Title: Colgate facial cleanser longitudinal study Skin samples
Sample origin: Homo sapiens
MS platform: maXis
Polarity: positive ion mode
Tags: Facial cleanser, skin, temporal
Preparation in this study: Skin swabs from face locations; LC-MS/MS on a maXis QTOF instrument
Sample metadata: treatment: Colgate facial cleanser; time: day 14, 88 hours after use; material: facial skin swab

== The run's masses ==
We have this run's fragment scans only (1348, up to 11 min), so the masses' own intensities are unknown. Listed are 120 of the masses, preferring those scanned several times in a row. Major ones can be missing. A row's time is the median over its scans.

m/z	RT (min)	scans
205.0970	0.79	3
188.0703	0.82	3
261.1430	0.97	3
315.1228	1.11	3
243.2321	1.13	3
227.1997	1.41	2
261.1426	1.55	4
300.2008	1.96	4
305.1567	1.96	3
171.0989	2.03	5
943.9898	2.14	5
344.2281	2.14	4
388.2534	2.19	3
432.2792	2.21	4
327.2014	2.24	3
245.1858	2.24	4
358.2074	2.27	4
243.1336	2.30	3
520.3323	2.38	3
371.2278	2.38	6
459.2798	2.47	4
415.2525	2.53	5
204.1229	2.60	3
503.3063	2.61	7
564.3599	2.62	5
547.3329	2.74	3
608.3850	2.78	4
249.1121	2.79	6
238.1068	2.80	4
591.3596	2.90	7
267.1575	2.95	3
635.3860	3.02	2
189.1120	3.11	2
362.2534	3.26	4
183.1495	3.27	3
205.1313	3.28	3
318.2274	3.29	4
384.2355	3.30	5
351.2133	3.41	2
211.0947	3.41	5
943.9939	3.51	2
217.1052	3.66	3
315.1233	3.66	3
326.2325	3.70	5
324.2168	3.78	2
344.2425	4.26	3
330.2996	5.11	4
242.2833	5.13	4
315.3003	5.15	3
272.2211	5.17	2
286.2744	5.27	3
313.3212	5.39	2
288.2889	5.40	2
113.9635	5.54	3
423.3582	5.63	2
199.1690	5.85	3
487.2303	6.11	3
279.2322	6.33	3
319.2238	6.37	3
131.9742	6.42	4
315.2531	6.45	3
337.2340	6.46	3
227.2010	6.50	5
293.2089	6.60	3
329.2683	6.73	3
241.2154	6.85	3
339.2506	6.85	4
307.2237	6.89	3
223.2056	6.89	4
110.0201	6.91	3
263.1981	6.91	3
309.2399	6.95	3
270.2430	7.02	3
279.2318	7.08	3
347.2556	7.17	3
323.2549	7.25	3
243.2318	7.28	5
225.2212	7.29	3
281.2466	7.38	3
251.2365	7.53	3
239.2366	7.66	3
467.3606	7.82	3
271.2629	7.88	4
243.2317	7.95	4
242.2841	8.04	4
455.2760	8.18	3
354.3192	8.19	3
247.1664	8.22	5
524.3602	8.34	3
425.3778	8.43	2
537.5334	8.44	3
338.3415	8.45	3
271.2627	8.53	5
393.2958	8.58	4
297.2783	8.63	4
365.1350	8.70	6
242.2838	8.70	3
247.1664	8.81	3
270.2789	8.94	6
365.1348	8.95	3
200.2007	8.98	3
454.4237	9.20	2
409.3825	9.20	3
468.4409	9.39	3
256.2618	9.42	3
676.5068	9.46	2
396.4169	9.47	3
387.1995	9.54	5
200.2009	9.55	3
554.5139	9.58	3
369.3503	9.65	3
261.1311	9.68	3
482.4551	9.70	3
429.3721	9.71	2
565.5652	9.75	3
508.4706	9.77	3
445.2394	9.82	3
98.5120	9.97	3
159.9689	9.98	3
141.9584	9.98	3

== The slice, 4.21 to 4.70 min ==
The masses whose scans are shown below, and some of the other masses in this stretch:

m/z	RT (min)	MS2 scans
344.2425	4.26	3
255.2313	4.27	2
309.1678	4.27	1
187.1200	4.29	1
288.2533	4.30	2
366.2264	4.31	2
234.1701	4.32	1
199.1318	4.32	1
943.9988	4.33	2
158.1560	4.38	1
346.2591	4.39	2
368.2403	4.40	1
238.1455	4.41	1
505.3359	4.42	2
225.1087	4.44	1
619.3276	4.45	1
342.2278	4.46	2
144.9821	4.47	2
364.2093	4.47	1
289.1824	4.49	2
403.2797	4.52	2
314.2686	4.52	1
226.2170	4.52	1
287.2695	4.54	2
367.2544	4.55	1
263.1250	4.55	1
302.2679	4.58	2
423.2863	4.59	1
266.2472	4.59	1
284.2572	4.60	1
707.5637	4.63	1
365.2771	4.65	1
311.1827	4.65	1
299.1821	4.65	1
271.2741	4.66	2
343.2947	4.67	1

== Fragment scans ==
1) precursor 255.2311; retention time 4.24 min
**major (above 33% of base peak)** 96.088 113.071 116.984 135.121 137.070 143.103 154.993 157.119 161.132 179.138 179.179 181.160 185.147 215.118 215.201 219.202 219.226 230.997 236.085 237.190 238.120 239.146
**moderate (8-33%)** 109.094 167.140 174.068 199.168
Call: Losses from the precursor: C4H8 to 199.168. No confident formula. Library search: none.

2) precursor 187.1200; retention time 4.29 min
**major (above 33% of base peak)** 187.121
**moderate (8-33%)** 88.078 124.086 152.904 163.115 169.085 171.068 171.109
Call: Best ion formula, uncertain: C10H16N2Na+. Another ion of the same compound would help confirm this.

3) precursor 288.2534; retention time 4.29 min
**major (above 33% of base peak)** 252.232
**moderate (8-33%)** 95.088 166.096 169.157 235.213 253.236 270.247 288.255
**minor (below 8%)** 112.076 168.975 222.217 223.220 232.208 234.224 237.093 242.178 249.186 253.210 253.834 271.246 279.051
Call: The ion is C16H34NO3+. This scan alone may not settle the call. Confidence 0.92.
Annotated peaks: m/z 112.076 C6H10NO+; m/z 169.157 C11H21O+; m/z 252.232 C16H30NO+; m/z 288.255 C16H34NO3+ precursor

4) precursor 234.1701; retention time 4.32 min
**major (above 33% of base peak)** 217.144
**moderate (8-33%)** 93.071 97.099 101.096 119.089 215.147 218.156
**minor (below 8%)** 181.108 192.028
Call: Best ion formula, uncertain: C11H24NO4+. Confidence 0.51.
Annotated peaks: m/z 93.071 C7H9+; m/z 101.096 C6H13O+; m/z 217.144 C11H21O4+

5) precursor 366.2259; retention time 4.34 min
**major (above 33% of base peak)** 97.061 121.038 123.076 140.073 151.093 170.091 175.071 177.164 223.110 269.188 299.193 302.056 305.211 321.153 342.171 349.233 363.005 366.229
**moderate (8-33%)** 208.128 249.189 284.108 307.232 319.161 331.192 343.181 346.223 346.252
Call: Best ion formula, uncertain: C18H33NNaO5+. Another ion of the same compound would help confirm this.

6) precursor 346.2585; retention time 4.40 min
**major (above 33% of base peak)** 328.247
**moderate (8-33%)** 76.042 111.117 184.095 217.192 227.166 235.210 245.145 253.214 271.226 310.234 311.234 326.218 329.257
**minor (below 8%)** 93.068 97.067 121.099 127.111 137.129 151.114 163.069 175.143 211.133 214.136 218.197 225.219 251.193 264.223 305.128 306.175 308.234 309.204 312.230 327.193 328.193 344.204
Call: Best ion formula, uncertain: C18H36NO5+. Confidence 0.84.
Chance of each structure for C18H35NO5 [M+H]+: 0.15 Broussonetine C, O=C(CCCO)CCCCCCCCCC1NC(CO)C(O)C1O; 0.12 Broussonetine D, O=C(CCCCO)CCCCCCCCC1NC(CO)C(O)C1O; 0.73 not listed
Annotated peaks: m/z 111.117 C8H15+; m/z 127.111 C8H15O+; m/z 184.095 C9H14NO3+; m/z 253.214 C16H29O2+; m/z 271.226 C16H31O3+; m/z 328.247 C18H34NO4+

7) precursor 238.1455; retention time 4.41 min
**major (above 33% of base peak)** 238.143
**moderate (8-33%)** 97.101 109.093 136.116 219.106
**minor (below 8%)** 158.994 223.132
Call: Best ion formula, uncertain: C13H20NO3+. This scan alone may not settle the call.

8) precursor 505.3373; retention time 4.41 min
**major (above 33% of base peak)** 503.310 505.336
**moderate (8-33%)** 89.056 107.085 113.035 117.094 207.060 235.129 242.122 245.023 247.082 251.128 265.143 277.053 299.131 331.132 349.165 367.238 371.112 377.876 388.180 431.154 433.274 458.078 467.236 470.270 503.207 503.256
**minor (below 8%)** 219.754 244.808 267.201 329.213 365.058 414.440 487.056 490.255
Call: Best ion formula, uncertain: C24H50NaO9+. Another ion of the same compound would help confirm this.

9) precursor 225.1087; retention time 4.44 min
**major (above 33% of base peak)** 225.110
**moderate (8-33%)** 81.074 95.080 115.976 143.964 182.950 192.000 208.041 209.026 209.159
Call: Best ion formula, uncertain: C10H18NaO4+. This scan alone may not settle the call.

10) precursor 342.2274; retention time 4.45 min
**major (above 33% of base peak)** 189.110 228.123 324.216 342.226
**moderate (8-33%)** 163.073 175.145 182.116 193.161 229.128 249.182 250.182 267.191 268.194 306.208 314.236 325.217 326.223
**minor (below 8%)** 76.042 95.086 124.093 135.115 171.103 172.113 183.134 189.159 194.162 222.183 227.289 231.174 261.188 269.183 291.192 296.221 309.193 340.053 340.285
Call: Best ion formula, uncertain: C18H32NO5+. This scan alone may not settle the call. Confidence 0.81.
Annotated peaks: m/z 95.086 C7H11+; m/z 172.113 C12H14N+; m/z 189.110 C9H17O4+; m/z 222.183 C14H24NO+; m/z 228.123 C11H18NO4+; m/z 231.174 C16H23O+; m/z 296.221 C17H30NO3+; m/z 306.208 C18H28NO3+; m/z 324.216 C18H30NO4+; m/z 342.226 C18H32NO5+ precursor

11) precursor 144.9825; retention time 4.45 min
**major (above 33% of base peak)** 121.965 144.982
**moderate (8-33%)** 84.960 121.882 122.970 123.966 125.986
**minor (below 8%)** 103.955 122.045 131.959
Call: Reads as inorganic or metal-containing ion. Confidence 0.80.

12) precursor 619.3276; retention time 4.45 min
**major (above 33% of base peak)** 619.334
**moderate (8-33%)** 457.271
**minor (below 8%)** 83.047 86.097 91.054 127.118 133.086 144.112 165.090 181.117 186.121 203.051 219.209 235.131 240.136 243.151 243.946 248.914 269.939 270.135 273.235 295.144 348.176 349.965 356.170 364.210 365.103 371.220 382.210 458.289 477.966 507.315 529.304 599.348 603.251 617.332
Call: By mass alone: 144.112 C6H14N3O+, 91.054 C7H7+, 86.097 C5H12N+. Often a marker: 91.054 (benzyl or tropylium), 86.097 (leucine or isoleucine immonium); isomers are possible. No confident formula. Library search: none.

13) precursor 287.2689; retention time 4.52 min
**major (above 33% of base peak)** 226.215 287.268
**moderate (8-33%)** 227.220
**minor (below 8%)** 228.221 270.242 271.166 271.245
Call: Likely formula C16H34N2O2 ([M+H]+, ion C16H35N2O2+). Confidence 0.99.
Chance of each structure for C16H34N2O2 [M+H]+: 0.47 N-[2-(2-hydroxyethylamino)ethyl]dodecanamide, CCCCCCCCCCCC(=O)NCCNCCO; 0.05 N-(2-aminoethyl)-N-(2-hydroxyethyl)dodecanamide, CCCCCCCCCCCC(=O)N(CCN)CCO; 0.48 not listed
Annotated peaks: m/z 226.215 C14H28NO+; m/z 270.242 C16H32NO2+; m/z 287.268 C16H35N2O2+ precursor

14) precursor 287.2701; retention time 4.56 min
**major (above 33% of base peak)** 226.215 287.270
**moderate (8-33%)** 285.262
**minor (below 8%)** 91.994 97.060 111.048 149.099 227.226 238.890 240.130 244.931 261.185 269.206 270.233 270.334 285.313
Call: Best ion formula, uncertain: C16H35N2O2+. This scan alone may not settle the call. Confidence 0.79.
Annotated peaks: m/z 226.215 C14H28NO+; m/z 287.270 C16H35N2O2+ precursor

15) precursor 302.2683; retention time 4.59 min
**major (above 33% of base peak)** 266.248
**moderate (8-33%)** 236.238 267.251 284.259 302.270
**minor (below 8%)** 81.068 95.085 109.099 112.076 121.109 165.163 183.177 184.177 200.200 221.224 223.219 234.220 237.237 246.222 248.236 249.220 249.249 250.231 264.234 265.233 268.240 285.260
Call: Tentatively the lipid SPB 17:1;O3 (C17H35NO3, [M+H]+). Confidence 0.67.
Annotated peaks: m/z 236.238 C16H30N+; m/z 266.248 C17H32NO+; m/z 284.259 C17H34NO2+; m/z 302.270 C17H36NO3+ precursor

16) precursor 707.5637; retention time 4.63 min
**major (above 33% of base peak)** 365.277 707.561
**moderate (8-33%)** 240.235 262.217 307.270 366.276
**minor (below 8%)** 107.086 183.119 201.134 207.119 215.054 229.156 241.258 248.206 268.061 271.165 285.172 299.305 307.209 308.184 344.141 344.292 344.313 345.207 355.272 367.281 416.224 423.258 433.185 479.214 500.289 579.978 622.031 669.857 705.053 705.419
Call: The ion is C38H76N4NaO6+. Confidence 0.98. Likely class: Carboxylic acids and derivatives.
Annotated peaks: m/z 262.217 C17H28NO+; m/z 299.305 C18H39N2O+; m/z 707.561 C38H76N4NaO6+ precursor

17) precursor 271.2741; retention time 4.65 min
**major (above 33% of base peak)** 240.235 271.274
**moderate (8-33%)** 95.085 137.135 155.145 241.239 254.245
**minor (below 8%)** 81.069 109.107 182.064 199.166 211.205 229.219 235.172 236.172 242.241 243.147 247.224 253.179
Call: Best ion formula, uncertain: C16H35N2O+. This scan alone may not settle the call.

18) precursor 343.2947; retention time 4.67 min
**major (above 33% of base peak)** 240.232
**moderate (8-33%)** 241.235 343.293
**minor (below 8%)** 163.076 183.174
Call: The ion is C19H39N2O3+. Confidence 1.00. Likely class: Carboxylic acids and derivatives.
Annotated peaks: m/z 240.232 C15H30NO+; m/z 343.293 C19H39N2O3+ precursor

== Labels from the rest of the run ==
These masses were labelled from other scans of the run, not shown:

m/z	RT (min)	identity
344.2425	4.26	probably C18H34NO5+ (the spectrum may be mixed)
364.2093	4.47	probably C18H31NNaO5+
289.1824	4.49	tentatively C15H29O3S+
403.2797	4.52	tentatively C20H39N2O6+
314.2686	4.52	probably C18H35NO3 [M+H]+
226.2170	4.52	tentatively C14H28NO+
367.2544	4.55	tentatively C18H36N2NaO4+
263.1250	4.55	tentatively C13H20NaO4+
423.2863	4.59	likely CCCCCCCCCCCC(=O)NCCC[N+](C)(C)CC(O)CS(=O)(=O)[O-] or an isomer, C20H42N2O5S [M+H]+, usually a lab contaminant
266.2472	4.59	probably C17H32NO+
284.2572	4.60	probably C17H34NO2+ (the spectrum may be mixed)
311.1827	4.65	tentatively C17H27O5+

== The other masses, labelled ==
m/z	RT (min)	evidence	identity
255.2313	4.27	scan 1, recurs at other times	unassigned (perhaps background, or a peak's tail)
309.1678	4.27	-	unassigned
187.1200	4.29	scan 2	tentatively C10H16N2Na+
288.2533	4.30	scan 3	probably C16H34NO3+
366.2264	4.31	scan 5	tentatively C18H33NNaO5+
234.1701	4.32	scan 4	tentatively C11H24NO4+
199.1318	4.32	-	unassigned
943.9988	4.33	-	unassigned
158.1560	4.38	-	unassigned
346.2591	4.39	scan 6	tentatively C18H36NO5+
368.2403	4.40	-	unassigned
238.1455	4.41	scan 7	tentatively C13H20NO3+
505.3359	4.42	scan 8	tentatively C24H50NaO9+
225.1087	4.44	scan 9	tentatively C10H18NaO4+
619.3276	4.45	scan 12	unassigned
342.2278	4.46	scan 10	tentatively C18H32NO5+
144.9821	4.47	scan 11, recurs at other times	probably an inorganic or metal-containing ion (perhaps background, or a peak's tail)
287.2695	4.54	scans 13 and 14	probably C16H34N2O2 [M+H]+
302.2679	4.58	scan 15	tentatively SPB 17:1;O3, C17H35NO3 [M+H]+
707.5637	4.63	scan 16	C38H76N4NaO6+
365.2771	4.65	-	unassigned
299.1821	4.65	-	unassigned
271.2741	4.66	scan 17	tentatively C16H35N2O+
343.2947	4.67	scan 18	C19H39N2O3+